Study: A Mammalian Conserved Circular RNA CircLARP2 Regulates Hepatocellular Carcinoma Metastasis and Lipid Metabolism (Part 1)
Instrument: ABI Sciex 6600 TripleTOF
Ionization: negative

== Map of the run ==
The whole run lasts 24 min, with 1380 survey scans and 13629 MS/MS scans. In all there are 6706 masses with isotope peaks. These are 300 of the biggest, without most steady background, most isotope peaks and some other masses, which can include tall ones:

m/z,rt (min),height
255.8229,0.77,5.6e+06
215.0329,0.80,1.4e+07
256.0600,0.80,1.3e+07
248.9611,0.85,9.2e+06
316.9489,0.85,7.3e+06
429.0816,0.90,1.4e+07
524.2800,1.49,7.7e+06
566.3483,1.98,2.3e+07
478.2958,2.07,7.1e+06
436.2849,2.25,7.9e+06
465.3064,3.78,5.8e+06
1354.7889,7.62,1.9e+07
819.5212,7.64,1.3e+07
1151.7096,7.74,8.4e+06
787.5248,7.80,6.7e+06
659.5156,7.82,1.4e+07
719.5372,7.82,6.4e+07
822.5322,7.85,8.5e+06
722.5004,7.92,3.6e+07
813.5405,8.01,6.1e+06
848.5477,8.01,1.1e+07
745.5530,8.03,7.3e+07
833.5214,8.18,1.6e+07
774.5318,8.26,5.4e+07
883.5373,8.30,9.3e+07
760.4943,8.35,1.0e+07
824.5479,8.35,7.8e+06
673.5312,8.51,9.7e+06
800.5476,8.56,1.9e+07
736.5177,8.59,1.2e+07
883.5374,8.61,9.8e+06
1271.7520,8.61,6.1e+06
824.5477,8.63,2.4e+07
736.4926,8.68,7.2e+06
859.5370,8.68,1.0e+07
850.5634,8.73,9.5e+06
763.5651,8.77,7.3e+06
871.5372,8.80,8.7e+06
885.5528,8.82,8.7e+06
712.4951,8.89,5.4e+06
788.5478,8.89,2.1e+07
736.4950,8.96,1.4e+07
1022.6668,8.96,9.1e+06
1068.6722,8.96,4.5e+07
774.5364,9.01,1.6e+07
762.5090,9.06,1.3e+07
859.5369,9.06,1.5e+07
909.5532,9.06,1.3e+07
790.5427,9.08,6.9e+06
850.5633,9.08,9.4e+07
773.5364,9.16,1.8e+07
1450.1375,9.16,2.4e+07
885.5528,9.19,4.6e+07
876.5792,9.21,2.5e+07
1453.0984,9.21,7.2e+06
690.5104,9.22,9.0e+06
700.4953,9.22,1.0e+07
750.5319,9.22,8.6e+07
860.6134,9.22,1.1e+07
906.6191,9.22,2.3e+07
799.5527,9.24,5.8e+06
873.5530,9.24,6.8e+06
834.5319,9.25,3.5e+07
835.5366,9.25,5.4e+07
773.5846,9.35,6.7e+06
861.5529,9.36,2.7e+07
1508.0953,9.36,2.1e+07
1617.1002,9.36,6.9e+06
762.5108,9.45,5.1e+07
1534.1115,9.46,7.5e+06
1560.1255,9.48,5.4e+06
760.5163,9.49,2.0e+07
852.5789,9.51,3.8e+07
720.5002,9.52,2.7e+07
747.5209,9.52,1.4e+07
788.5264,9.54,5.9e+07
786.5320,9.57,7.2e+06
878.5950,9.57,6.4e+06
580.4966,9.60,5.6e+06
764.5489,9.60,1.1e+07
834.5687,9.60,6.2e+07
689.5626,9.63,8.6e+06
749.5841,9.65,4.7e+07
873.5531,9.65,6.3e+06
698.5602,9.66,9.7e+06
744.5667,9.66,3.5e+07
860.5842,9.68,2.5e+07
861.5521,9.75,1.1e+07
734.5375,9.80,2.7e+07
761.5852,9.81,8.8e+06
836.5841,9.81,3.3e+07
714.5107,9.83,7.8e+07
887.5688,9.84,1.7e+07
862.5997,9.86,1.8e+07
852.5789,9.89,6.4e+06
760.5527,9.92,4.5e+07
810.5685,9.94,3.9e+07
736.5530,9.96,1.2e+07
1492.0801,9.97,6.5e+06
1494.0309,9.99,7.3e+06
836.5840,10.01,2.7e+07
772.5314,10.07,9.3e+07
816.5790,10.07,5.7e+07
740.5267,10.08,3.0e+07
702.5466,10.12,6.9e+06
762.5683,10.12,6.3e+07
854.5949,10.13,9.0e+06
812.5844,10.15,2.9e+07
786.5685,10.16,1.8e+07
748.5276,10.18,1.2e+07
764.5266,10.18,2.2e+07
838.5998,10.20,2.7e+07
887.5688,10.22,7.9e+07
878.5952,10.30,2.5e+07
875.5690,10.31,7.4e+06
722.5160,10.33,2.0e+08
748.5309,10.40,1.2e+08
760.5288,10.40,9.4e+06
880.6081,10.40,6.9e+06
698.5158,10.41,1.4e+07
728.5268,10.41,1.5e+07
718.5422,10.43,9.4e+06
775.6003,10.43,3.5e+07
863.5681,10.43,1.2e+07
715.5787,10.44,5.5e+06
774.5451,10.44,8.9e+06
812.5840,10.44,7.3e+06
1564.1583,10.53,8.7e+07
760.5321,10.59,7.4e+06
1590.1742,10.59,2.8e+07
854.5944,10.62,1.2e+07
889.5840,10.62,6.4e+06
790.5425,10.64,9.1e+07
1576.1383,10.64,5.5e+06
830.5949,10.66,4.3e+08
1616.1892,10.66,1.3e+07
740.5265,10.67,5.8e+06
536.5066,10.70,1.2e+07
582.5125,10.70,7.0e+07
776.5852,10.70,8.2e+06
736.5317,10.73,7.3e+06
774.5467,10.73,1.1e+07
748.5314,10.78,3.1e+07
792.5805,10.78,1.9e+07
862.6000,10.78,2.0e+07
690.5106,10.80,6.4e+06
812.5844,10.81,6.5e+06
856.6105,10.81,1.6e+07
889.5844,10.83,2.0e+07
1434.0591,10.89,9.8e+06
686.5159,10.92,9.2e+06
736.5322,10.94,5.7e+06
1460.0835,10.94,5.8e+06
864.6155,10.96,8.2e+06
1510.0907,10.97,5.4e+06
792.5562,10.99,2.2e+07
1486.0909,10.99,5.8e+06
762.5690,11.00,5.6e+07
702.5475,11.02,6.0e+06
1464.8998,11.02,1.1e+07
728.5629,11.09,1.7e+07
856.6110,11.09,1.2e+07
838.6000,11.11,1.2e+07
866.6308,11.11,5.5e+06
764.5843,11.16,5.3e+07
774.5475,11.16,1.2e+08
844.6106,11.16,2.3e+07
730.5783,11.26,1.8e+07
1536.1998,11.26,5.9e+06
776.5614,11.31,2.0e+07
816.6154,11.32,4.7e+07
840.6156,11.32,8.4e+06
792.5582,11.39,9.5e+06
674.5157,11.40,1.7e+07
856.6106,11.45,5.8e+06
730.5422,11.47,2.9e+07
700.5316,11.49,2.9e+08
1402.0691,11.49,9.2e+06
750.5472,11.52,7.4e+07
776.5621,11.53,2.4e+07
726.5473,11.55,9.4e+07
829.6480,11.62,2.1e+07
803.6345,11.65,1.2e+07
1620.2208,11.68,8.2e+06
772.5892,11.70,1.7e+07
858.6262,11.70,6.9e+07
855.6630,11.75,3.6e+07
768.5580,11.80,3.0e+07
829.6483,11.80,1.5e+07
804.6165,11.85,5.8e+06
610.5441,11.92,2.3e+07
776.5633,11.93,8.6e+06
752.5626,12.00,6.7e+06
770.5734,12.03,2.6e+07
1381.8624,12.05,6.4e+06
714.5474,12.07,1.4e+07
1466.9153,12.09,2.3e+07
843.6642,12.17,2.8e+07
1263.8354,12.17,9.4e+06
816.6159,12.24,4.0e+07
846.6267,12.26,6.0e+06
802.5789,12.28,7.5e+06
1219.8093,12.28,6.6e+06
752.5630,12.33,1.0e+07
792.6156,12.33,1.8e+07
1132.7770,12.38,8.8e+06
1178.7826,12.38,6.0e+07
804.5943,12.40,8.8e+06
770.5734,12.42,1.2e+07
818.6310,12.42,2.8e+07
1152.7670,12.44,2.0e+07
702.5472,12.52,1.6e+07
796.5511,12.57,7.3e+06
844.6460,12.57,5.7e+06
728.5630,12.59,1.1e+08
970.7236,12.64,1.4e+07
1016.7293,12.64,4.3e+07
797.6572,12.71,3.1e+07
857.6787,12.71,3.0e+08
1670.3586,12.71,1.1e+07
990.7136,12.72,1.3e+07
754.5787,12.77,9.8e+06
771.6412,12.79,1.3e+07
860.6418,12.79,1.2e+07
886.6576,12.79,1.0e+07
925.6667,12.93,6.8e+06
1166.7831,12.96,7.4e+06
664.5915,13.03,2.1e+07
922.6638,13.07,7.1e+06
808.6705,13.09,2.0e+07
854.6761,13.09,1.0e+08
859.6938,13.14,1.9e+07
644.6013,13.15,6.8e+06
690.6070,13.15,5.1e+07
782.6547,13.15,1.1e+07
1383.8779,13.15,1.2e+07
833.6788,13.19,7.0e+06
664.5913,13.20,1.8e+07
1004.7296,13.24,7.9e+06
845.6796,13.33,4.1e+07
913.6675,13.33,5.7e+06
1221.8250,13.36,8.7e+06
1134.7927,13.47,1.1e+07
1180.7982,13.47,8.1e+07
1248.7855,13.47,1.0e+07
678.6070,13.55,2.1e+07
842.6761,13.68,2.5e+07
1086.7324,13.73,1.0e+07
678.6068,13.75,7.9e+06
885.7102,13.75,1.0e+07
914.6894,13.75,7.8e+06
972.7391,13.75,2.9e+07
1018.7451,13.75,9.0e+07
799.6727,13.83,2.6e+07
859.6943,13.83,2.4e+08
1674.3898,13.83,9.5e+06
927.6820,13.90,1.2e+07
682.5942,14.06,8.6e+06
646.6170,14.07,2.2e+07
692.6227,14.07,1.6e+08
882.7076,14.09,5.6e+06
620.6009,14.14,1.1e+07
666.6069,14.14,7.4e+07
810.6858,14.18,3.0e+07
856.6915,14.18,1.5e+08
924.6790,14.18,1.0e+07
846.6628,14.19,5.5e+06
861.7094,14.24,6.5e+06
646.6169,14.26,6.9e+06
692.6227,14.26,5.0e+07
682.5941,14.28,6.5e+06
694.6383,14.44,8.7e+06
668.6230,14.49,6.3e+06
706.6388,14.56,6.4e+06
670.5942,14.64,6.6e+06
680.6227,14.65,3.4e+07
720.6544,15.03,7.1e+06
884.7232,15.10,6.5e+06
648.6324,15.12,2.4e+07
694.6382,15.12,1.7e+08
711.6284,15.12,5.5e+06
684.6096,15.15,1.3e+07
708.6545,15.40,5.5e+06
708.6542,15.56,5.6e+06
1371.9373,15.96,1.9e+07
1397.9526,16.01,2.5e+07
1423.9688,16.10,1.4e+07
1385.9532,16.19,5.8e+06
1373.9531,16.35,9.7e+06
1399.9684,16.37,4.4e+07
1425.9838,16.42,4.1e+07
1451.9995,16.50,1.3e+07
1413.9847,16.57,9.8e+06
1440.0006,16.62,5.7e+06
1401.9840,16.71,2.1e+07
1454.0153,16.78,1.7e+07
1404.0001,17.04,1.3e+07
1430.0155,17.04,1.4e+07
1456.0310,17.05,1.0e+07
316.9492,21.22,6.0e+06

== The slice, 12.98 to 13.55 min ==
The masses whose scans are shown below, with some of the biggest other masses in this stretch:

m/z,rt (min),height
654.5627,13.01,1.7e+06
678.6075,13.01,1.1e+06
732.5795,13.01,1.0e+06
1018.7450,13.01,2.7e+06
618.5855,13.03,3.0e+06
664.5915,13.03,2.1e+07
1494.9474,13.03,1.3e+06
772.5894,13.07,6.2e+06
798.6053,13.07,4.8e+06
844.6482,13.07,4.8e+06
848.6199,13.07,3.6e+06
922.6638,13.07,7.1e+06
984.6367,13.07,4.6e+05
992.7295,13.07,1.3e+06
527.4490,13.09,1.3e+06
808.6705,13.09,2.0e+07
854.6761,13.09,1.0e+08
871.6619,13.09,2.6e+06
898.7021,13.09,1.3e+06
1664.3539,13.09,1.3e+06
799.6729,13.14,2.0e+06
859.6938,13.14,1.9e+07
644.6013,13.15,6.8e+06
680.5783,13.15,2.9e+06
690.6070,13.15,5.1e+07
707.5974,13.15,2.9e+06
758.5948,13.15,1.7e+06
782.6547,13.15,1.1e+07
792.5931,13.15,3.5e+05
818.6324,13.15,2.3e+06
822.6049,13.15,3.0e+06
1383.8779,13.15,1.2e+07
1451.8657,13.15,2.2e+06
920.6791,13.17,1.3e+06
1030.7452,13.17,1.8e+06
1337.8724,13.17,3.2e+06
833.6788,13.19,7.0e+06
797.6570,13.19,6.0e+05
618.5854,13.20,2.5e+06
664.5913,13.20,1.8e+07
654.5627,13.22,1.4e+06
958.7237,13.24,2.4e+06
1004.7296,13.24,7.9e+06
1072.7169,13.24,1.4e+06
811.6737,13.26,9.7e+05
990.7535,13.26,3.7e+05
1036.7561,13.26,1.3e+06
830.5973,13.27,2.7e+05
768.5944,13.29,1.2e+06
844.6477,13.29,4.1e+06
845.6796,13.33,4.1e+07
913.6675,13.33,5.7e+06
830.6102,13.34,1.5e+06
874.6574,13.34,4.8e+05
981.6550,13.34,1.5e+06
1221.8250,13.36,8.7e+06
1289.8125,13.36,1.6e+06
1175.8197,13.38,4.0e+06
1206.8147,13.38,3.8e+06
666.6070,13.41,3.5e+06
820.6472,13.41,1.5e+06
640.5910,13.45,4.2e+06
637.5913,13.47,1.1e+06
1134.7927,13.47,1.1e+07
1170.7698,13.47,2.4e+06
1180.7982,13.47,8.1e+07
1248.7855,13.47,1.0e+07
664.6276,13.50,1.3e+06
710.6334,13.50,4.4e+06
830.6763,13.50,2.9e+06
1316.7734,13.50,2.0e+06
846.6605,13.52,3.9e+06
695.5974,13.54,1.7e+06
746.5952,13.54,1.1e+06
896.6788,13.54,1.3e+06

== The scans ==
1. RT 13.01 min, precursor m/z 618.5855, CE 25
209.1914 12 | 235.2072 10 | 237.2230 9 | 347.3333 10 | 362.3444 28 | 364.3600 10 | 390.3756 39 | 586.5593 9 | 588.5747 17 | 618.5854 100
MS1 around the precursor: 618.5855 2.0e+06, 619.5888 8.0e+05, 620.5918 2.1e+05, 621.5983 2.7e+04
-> The ion is C40H76NO3-. Likely class: Sphingolipids.
Peaks:
m/z 209.1914 C14H25O-
m/z 235.2072 C16H27O-
m/z 237.2230 C16H29O-
m/z 347.3333 C24H43O-
m/z 362.3444 C24H44NO-
m/z 364.3600 C24H46NO-
m/z 390.3756 C26H48NO-
m/z 586.5593 C39H72NO2- (CH4O lost)
m/z 588.5747 C39H74NO2- (CH2O lost)
m/z 618.5854 precursor

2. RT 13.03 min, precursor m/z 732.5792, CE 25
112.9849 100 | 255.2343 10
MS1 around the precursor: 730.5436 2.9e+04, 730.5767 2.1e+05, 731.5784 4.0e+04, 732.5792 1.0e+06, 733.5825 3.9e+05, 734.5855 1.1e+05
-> Appears at about the same time as scan 1, and together they fit one molecule, C40H77NO3, as [M-H]- there and [M+CF3COO]- here. So this ion is probably C42H77F3NO5-.

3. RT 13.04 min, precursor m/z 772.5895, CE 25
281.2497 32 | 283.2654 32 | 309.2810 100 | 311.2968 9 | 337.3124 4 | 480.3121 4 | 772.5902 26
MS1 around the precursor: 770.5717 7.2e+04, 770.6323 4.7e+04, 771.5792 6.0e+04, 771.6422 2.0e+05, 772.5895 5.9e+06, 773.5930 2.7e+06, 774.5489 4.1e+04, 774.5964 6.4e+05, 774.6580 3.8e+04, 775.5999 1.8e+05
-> phosphatidylethanolamine; PE 18:0_20:1; C43H84NO8P; [M-H]-.
Peaks:
m/z 281.2497 C18H33O2-
m/z 283.2654 C18H35O2-
m/z 309.2810 C20H37O2-
m/z 311.2968 C20H39O2-
m/z 337.3124 C22H41O2-
m/z 480.3121 C23H47NO7P-
m/z 772.5902 precursor

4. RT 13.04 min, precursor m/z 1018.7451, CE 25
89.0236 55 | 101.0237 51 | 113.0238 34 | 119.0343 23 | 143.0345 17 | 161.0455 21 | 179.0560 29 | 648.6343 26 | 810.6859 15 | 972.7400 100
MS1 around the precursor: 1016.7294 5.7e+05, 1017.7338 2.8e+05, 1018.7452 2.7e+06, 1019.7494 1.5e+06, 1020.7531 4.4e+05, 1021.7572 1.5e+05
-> The ion is C55H104NO15-. Likely class: Sphingolipids.
Peaks:
m/z 113.0238 C5H5O3-
m/z 143.0345 C6H7O4-
m/z 161.0455 C6H9O5-
m/z 179.0560 C6H11O6-
m/z 810.6859 C48H92NO8-
m/z 972.7400 C54H102NO13- (CH2O2 lost)

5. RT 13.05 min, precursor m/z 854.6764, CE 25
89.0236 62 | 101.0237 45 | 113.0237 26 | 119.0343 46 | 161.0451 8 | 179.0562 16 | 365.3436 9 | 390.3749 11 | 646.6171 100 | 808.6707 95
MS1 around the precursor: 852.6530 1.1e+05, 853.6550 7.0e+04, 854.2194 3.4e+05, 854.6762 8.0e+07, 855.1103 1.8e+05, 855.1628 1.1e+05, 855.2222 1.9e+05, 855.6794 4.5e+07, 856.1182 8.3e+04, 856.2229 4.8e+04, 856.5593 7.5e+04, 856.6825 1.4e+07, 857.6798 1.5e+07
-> The ion is C49H92NO10-.
Peaks:
m/z 161.0451 C6H9O5-
m/z 179.0562 C6H11O6-
m/z 365.3436 C24H45O2-
m/z 390.3749 C26H48NO-
m/z 646.6171 C42H80NO3-
m/z 808.6707 C48H90NO8- (CH2O2 lost)

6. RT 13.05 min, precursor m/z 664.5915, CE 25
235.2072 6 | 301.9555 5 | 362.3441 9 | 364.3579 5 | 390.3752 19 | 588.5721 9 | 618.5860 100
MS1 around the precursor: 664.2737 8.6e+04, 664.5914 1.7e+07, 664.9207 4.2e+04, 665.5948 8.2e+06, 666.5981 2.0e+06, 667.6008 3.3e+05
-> Elutes with scan 1, and together they fit one molecule, C40H77NO3, as [M-H]- there and [M+HCOO]- here. So this ion is probably C41H78NO5-.
Peaks:
m/z 235.2072 C16H27O-
m/z 362.3441 C24H44NO-
m/z 390.3752 C26H48NO-
m/z 618.5860 C40H76NO3- (CH2O2 lost)

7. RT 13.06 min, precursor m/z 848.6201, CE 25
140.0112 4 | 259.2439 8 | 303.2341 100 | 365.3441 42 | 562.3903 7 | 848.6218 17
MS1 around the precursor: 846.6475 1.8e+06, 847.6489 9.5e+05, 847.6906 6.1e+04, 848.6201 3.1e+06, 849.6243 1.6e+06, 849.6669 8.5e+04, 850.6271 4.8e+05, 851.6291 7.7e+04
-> PE 20:4_24:1, C49H88NO8P, [M-H]-; phosphatidylethanolamine by its class-specific fragments. Double-bond positions are not determined.
Peaks:
m/z 259.2439 C19H31-
m/z 303.2341 C20H31O2-
m/z 365.3441 C24H45O2-
m/z 562.3903 C29H57NO7P-
m/z 848.6218 precursor

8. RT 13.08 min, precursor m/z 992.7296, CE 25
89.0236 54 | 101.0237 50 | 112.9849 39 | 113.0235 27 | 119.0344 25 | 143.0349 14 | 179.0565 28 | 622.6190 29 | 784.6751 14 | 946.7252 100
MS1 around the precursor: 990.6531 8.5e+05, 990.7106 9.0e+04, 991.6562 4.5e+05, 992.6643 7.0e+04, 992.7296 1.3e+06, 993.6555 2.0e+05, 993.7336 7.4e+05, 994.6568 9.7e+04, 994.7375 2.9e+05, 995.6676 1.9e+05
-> The ion is C53H102NO15-.

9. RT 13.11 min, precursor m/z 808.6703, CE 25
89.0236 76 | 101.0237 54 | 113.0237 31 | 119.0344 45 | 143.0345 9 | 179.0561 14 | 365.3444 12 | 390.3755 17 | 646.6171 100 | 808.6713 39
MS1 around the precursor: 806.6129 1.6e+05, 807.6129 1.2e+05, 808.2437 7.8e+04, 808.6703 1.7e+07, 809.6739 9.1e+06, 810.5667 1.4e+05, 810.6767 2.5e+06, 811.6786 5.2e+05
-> Appears at about the same time as scan 5, and the two masses fit one molecule, C48H91NO8, as [M+HCOO]- there and [M-H]- here. Lipid HexCer 42:2;O2 (C48H91NO8, [M-H]-); chains and positions are not fixed.

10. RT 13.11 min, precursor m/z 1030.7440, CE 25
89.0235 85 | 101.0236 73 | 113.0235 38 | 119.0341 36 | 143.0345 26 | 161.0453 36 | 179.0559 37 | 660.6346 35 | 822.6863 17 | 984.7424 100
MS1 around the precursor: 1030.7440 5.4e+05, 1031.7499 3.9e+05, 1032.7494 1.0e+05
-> The ion is C56H104NO15-.

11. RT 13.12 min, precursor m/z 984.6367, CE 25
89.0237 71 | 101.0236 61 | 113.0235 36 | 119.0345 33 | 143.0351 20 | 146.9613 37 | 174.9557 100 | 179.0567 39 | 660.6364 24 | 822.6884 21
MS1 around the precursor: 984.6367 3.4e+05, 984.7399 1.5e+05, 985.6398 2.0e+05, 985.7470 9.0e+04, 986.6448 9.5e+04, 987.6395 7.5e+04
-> No annotation.

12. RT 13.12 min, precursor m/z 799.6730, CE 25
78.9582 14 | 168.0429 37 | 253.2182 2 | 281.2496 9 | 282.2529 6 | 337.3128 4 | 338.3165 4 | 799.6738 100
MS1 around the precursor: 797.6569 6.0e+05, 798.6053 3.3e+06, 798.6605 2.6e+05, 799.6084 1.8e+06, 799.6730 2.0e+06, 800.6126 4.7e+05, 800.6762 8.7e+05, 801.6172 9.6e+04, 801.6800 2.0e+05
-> Likely formula C46H93N2O6P ([M-H]-, ion C46H92N2O6P-). Likely class: Sphingolipids.
Peaks:
m/z 168.0429 C4H11NO4P-
m/z 253.2182 C16H29O2-
m/z 281.2496 C18H33O2-
m/z 337.3128 C22H41O2-
m/z 799.6738 precursor

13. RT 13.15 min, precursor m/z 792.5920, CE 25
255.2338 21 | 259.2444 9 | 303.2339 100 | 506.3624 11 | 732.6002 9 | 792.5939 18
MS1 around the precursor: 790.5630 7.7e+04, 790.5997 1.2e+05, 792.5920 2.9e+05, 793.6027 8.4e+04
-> Probably PC O-38:5, C46H84NO7P, as [M-H]-.
Peaks:
m/z 255.2338 C16H31O2-
m/z 259.2444 C19H31-
m/z 303.2339 C20H31O2-
m/z 506.3624 C26H53NO6P-
m/z 792.5939 precursor

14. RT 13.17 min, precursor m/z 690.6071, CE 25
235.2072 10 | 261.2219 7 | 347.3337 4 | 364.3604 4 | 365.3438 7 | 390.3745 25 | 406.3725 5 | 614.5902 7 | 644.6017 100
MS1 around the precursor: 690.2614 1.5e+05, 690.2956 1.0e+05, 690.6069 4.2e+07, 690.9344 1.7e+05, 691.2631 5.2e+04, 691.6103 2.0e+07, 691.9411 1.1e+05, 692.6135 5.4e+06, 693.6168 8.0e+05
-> The ion is C43H80NO5-.
Peaks:
m/z 235.2072 C16H27O-
m/z 347.3337 C24H43O-
m/z 364.3604 C24H46NO-
m/z 365.3438 C24H45O2-
m/z 390.3745 C26H48NO-
m/z 614.5902 C41H76NO2- (C2H4O3 lost)
m/z 644.6017 C42H78NO3- (CH2O2 lost)

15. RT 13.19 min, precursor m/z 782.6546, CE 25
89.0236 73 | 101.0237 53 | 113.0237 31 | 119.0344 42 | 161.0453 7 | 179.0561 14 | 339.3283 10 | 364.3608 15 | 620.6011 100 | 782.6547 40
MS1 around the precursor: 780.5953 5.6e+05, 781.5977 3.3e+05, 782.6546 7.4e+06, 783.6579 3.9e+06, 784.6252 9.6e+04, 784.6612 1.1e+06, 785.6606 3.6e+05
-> Lipid HexCer 40:1;O2 (C46H89NO8, [M-H]-); chains and positions are not fixed.
Peaks:
m/z 119.0344 C4H7O4-
m/z 161.0453 C6H9O5-
m/z 179.0561 C6H11O6-
m/z 339.3283 C22H43O2-
m/z 364.3608 C24H46NO-
m/z 620.6011 C40H78NO3-
m/z 782.6547 precursor

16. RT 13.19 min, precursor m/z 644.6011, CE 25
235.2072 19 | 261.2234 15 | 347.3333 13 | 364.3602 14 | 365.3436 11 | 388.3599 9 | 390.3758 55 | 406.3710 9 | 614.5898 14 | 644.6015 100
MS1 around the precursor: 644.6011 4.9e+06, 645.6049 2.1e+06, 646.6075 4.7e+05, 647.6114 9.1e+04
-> Appears at about the same time as scan 14, and the two masses fit one molecule, C42H79NO3, as [M+HCOO]- there and [M-H]- here. So this ion is probably C42H78NO3-.
Peaks:
m/z 235.2072 C16H27O-
m/z 261.2234 C18H29O-
m/z 347.3333 C24H43O-
m/z 364.3602 C24H46NO-
m/z 365.3436 C24H45O2-
m/z 388.3599 C26H46NO-
m/z 390.3758 C26H48NO-
m/z 406.3710 C26H48NO2-
m/z 614.5898 C41H76NO2- (CH2O lost)
m/z 644.6015 precursor

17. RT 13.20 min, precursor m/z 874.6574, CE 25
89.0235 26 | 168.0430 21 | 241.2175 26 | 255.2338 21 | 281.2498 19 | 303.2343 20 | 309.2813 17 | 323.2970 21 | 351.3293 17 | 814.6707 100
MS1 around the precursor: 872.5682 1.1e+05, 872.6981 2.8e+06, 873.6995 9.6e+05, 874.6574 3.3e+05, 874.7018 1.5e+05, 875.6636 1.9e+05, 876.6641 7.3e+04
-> The ion is C48H93NO10P-. Likely class: Glycerophospholipids.
Peaks:
m/z 168.0430 C4H11NO4P-
m/z 241.2175 C15H29O2-
m/z 255.2338 C16H31O2-
m/z 281.2498 C18H33O2-
m/z 303.2343 C20H31O2-
m/z 309.2813 C20H37O2-
m/z 323.2970 C21H39O2-

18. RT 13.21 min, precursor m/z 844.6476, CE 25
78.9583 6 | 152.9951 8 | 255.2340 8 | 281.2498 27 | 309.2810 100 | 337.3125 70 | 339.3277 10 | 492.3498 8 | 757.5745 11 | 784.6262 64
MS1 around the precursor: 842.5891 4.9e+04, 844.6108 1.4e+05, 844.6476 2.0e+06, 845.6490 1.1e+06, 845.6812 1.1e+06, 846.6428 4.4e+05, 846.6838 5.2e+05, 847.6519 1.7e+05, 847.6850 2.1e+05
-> Likely formula C46H90NO7P ([M+HCOO]-, ion C47H91NO9P-). Likely class: Glycerophospholipids.
Peaks:
m/z 255.2340 C16H31O2-
m/z 281.2498 C18H33O2-
m/z 309.2810 C20H37O2-
m/z 337.3125 C22H41O2-
m/z 339.3277 C22H43O2-
m/z 784.6262 C45H87NO7P- (C2H4O2 lost)

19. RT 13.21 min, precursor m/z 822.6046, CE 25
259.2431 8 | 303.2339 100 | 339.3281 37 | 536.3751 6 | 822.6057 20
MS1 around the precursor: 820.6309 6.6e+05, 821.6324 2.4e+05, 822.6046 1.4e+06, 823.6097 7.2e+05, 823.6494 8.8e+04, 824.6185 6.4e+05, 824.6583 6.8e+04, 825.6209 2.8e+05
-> Level 3: PE 20:4_22:0 | C47H86NO8P | [M-H]-. Double-bond positions are not determined.
Peaks:
m/z 259.2431 C19H31-
m/z 303.2339 C20H31O2-
m/z 339.3281 C22H43O2-
m/z 536.3751 C27H55NO7P-
m/z 822.6057 precursor

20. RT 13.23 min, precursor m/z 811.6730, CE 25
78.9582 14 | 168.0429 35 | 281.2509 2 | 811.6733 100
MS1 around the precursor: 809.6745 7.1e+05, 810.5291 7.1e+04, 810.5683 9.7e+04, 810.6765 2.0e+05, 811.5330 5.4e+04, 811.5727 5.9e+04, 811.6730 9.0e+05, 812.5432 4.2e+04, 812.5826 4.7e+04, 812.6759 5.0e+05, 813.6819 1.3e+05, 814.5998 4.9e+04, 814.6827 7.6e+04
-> Likely formula C47H93N2O6P ([M-H]-, ion C47H92N2O6P-). Likely class: Sphingolipids.
Peaks:
m/z 168.0429 C4H11NO4P-
m/z 811.6733 precursor

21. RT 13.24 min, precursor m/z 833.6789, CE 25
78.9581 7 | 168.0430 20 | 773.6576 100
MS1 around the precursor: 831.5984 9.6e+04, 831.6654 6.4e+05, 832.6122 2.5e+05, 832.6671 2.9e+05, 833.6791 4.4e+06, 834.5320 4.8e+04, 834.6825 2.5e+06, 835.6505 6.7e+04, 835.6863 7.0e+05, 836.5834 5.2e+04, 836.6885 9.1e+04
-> Lipid SM 40:0;O2 (C45H93N2O6P, [M+HCOO]-); chains and positions are not fixed.
Peaks:
m/z 168.0430 C4H11NO4P-
m/z 773.6576 C44H90N2O6P- (C2H4O2 lost)

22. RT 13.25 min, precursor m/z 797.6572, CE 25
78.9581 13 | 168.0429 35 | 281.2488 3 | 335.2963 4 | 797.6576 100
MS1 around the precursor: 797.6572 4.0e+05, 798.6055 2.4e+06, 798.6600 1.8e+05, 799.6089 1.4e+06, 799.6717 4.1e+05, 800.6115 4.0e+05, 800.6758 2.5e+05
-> Probably SM 41:2;O2, C46H91N2O6P, as [M-H]-.
Peaks:
m/z 168.0429 C4H11NO4P-
m/z 281.2488 C18H33O2-
m/z 335.2963 C22H39O2-
m/z 797.6576 precursor

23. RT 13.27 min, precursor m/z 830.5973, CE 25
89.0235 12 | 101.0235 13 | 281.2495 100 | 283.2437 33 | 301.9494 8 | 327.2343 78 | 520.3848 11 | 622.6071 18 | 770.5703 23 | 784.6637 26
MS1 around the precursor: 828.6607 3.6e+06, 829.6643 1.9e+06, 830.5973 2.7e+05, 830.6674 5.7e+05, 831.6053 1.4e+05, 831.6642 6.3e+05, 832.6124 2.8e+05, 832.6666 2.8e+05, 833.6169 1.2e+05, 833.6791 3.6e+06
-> Likely formula C44H84NO8P ([M+HCOO]-, ion C45H85NO10P-). Likely class: Glycerophospholipids. This scan alone may not settle the call. The spectrum may be mixed.
Peaks:
m/z 281.2495 C18H33O2-
m/z 283.2437 C21H31-
m/z 327.2343 C22H31O2-

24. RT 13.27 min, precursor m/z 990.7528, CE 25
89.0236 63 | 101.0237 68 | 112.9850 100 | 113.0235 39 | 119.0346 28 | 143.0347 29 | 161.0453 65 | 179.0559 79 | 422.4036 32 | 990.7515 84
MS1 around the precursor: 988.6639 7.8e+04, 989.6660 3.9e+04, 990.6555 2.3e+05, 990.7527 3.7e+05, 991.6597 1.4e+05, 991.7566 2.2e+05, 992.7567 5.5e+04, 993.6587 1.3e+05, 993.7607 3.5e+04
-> Best ion formula, uncertain: C54H104NO14-. This ion alone may not settle the call.

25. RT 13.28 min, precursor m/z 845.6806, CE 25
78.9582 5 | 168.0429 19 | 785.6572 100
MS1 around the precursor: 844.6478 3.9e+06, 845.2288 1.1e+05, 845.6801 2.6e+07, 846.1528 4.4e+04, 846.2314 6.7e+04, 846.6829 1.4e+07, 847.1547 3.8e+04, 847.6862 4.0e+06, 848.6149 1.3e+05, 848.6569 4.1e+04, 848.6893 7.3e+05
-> Level 3: SM 41:1;O2 | C46H93N2O6P | [M+HCOO]-.
Peaks:
m/z 168.0429 C4H11NO4P-
m/z 785.6572 C45H90N2O6P- (C2H4O2 lost)

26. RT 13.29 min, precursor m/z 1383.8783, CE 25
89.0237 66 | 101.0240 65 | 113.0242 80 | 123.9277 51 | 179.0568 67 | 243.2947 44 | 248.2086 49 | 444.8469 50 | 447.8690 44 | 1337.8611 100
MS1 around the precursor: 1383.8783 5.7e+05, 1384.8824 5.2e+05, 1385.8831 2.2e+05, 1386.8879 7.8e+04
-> Best ion formula, uncertain: C69H127N2O25-.

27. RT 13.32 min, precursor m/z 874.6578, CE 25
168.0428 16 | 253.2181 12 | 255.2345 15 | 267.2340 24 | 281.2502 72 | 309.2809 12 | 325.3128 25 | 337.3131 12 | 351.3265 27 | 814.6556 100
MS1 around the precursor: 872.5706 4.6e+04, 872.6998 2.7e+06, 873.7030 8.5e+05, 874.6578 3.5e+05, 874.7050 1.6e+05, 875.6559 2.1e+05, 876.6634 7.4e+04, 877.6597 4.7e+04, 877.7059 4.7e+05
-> The ion is C48H93NO10P-. Likely class: Glycerophospholipids.
Peaks:
m/z 168.0428 C4H11NO4P-
m/z 253.2181 C16H29O2-
m/z 255.2345 C16H31O2-
m/z 267.2340 C17H31O2-
m/z 281.2502 C18H33O2-
m/z 309.2809 C20H37O2-
m/z 325.3128 C21H41O2-
m/z 337.3131 C22H41O2-

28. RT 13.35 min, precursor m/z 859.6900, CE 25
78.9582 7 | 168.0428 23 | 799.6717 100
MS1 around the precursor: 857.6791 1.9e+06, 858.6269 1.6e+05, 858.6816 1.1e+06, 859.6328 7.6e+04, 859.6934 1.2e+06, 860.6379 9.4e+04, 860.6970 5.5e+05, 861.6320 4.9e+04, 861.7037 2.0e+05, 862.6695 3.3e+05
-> Likely formula C47H95N2O6P ([M+HCOO]-, ion C48H96N2O8P-).
Peaks:
m/z 168.0428 C4H11NO4P-
m/z 799.6717 C46H92N2O6P- (C2H4O2 lost)

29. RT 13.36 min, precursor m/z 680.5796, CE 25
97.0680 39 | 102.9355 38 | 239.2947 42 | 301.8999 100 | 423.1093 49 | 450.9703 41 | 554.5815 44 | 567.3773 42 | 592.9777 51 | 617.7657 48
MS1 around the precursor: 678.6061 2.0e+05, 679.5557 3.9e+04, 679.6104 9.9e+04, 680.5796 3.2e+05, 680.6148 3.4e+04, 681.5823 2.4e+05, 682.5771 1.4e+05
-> Comes out with scan 14, and the two masses fit one molecule, C42H79NO3, as [M+HCOO]- there and [M+Cl]- here. Going by this scan only: Reads as inorganic or metal-containing ion.

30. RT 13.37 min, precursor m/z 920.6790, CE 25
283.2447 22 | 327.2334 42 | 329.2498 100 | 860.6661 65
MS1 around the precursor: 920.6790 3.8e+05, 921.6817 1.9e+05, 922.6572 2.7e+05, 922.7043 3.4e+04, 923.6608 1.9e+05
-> A weak lead: PC O-44:6, C52H94NO7P, [M+HCOO]-.
Peaks:
m/z 283.2447 C21H31-
m/z 327.2334 C22H31O2-
m/z 329.2498 C22H33O2-

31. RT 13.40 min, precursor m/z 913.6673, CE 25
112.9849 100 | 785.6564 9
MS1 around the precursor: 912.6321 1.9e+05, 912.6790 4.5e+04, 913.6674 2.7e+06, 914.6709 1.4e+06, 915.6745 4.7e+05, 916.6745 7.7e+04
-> Appears at about the same time as scan 25, and together they fit one molecule, C46H93N2O6P, as [M+HCOO]- there and [M+HCOO+HCOONa]- here. So this ion is probably C48H95N2NaO10P-.

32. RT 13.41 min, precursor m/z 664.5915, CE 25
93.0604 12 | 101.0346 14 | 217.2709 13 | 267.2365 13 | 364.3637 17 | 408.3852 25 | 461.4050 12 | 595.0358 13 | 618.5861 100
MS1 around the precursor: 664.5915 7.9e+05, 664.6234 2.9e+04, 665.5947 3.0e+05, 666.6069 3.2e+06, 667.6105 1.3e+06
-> Best ion formula, uncertain: C41H78NO5-. This scan alone may not settle the call.
Peaks:
m/z 408.3852 C26H50NO2-
m/z 618.5861 C40H76NO3- (CH2O2 lost)

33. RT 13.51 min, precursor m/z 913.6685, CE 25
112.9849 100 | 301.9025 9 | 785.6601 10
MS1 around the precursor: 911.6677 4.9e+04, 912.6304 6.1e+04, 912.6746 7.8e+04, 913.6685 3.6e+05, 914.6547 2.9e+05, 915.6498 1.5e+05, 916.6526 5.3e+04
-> This mass peaks at the same time as that of scan 25, and the two masses fit one molecule, C46H93N2O6P, as [M+HCOO]- there and [M+HCOO+HCOONa]- here. The ion is then C48H95N2NaO10P-.

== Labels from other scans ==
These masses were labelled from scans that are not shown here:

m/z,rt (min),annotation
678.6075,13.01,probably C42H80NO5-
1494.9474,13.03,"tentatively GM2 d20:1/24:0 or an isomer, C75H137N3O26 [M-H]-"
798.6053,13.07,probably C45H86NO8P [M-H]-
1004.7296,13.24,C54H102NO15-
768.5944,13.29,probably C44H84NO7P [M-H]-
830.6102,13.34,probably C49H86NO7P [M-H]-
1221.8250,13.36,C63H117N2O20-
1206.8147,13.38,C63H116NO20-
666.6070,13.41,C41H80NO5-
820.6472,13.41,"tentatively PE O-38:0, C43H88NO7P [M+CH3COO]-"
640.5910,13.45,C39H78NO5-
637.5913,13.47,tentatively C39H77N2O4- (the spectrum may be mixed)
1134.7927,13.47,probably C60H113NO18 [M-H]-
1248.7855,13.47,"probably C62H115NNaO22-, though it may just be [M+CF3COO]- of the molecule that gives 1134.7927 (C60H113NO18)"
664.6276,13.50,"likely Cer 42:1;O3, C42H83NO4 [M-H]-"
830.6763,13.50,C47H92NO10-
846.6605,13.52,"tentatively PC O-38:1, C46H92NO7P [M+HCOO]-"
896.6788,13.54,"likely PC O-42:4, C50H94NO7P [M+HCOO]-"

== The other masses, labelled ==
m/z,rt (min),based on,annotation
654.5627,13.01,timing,probably [M+Cl]- of the molecule that gives 664.5915 (C40H77NO3)
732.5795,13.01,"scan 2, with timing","probably C42H77F3NO5-, though it may just be [M+HCOO+HCOONa]- of the molecule that gives 664.5915 (C40H77NO3)"
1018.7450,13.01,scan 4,C55H104NO15-
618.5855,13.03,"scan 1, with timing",probably [M-H]- of the molecule that gives 664.5915 (C40H77NO3)
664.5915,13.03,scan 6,"C41H78NO5-, which with 618.5855 and 654.5627 fits [M+HCOO]- of C40H77NO3"
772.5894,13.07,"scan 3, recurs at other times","PE 18:0_20:1, C43H84NO8P [M-H]- (perhaps background, or a peak's tail)"
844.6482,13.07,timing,probably [M+Cl]- of the molecule that gives 808.6705 (likely HexCer 42:2;O2)
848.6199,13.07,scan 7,"PE 20:4_24:1, C49H88NO8P [M-H]-"
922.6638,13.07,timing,probably [M+CF3COO]- of the molecule that gives 808.6705 (likely HexCer 42:2;O2)
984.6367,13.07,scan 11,unknown
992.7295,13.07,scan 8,probably C53H102NO15-
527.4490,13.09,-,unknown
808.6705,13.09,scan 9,"likely HexCer 42:2;O2, C48H91NO8 [M-H]-"
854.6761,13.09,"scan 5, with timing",probably [M+HCOO]- of the molecule that gives 808.6705 (likely HexCer 42:2;O2)
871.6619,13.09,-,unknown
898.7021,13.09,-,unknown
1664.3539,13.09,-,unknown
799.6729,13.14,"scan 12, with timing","C46H92N2O6P-, probably an in-source fragment of the molecule that gives 859.6938 (C47H95N2O6P)"
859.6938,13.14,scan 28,probably C47H95N2O6P [M+HCOO]-
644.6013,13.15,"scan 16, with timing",probably [M-H]- of the molecule that gives 690.6070 (C42H79NO3)
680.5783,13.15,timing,probably [M+Cl]- of the molecule that gives 690.6070 (C42H79NO3)
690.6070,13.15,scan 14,"C43H80NO5-, which with 644.6013, 680.5783, 707.5974 and 758.5948 fits [M+HCOO]- of C42H79NO3"
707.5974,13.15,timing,probably [M+NO3]- of the molecule that gives 690.6070 (C42H79NO3)
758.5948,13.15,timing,probably [M+HCOO+HCOONa]- of the molecule that gives 690.6070 (C42H79NO3)
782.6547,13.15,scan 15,"HexCer 40:1;O2, C46H89NO8 [M-H]-"
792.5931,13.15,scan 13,"likely PC O-38:5, C46H84NO7P [M-H]-"
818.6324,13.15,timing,probably [M+Cl]- of the molecule that gives 782.6547 (HexCer 40:1;O2)
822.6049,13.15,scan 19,"PE 20:4_22:0, C47H86NO8P [M-H]-"
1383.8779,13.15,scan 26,"tentatively C69H127N2O25-, which with 1337.8724 and 1451.8657 fits [M+HCOO]- of C68H126N2O23"
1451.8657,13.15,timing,probably [M+HCOO+HCOONa]- of the molecule that gives 1383.8779 (tentatively C68H126N2O23)
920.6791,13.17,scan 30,"tentatively PC O-44:6, C52H94NO7P [M+HCOO]-"
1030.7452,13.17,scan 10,probably C56H104NO15-
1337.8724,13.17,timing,probably [M-H]- of the molecule that gives 1383.8779 (tentatively C68H126N2O23)
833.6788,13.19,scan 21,"SM 40:0;O2, C45H93N2O6P [M+HCOO]-"
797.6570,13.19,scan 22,"likely SM 41:2;O2, C46H91N2O6P [M-H]-"
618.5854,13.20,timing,probably [M-H]- of the molecule that gives 664.5913 (tentatively C40H77NO3)
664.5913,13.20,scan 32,"tentatively C41H78NO5-, which with 618.5854 and 654.5627 fits [M+HCOO]- of C40H77NO3"
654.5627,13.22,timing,probably [M+Cl]- of the molecule that gives 664.5913 (tentatively C40H77NO3)
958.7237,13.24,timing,probably [M-H]- of the molecule that gives 1004.7296 (C53H101NO13)
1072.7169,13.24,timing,probably [M+HCOO+HCOONa]- of the molecule that gives 1004.7296 (C53H101NO13)
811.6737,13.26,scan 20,probably C47H93N2O6P [M-H]-
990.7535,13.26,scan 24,tentatively C54H104NO14-
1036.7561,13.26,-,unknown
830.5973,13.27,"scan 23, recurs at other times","probably C44H84NO8P [M+HCOO]- (the spectrum may be mixed) (perhaps background, or a peak's tail)"
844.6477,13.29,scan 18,probably C46H90NO7P [M+HCOO]-
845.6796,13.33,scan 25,"SM 41:1;O2, C46H93N2O6P [M+HCOO]-"
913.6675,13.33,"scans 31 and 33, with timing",probably [M+HCOO+HCOONa]- of the molecule that gives 845.6796 (SM 41:1;O2)
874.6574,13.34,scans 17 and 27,C48H93NO10P-
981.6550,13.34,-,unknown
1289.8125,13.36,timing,probably [M+HCOO+HCOONa]- of the molecule that gives 1221.8250 (C62H116N2O18)
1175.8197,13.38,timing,probably [M-H]- of the molecule that gives 1221.8250 (C62H116N2O18)
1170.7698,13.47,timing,probably [M+Cl]- of the molecule that gives 1134.7927 (C60H113NO18)
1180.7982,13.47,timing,probably [M+HCOO]- of the molecule that gives 1134.7927 (C60H113NO18)
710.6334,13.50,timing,probably [M+HCOO]- of the molecule that gives 664.6276 (likely Cer 42:1;O3)
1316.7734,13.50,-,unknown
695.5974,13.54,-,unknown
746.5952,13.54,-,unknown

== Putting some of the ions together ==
- At 13.03 min, 3 masses probably come from one molecule, C40H77NO3: 664.5915 [M+HCOO]-, 618.5855 [M-H]- and 654.5627 [M+Cl]-.
- At 13.09 min, 4 masses probably come from one molecule, likely HexCer 42:2;O2 (C48H91NO8): 808.6705 [M-H]-, 854.6761 [M+HCOO]-, 844.6482 [M+Cl]- and 922.6638 [M+CF3COO]-.
- At 13.14 min, 2 masses probably come from one molecule, C47H95N2O6P: 859.6938 [M+HCOO]- and 799.6729 fragment.
- At 13.15 min, 2 masses probably come from one molecule, HexCer 40:1;O2 (C46H89NO8): 782.6547 [M-H]- and 818.6324 [M+Cl]-.
- At 13.15 min, 5 masses probably come from one molecule, C42H79NO3: 690.6070 [M+HCOO]-, 644.6013 [M-H]-, 680.5783 [M+Cl]-, 707.5974 [M+NO3]- and 758.5948 [M+HCOO+HCOONa]-.
- At 13.15 min, 3 masses probably come from one molecule, C68H126N2O23: 1383.8779 [M+HCOO]-, 1337.8724 [M-H]- and 1451.8657 [M+HCOO+HCOONa]-.
- At 13.20 min, 3 masses probably come from one molecule, C40H77NO3: 664.5913 [M+HCOO]-, 618.5854 [M-H]- and 654.5627 [M+Cl]-.
- At 13.24 min, 3 masses probably come from one molecule, C53H101NO13: 1004.7296 [M+HCOO]-, 958.7237 [M-H]- and 1072.7169 [M+HCOO+HCOONa]-.
- At 13.33 min, 2 masses probably come from one molecule, SM 41:1;O2 (C46H93N2O6P): 845.6796 [M+HCOO]- and 913.6675 [M+HCOO+HCOONa]-.
- At 13.36 min, 3 masses probably come from one molecule, C62H116N2O18: 1221.8250 [M+HCOO]-, 1175.8197 [M-H]- and 1289.8125 [M+HCOO+HCOONa]-.
- At 13.47 min, 3 masses probably come from one molecule, C60H113NO18: 1134.7927 [M-H]-, 1180.7982 [M+HCOO]- and 1170.7698 [M+Cl]-.
- At 13.50 min, 2 masses probably come from one molecule, likely Cer 42:1;O3 (C42H83NO4): 664.6276 [M-H]- and 710.6334 [M+HCOO]-.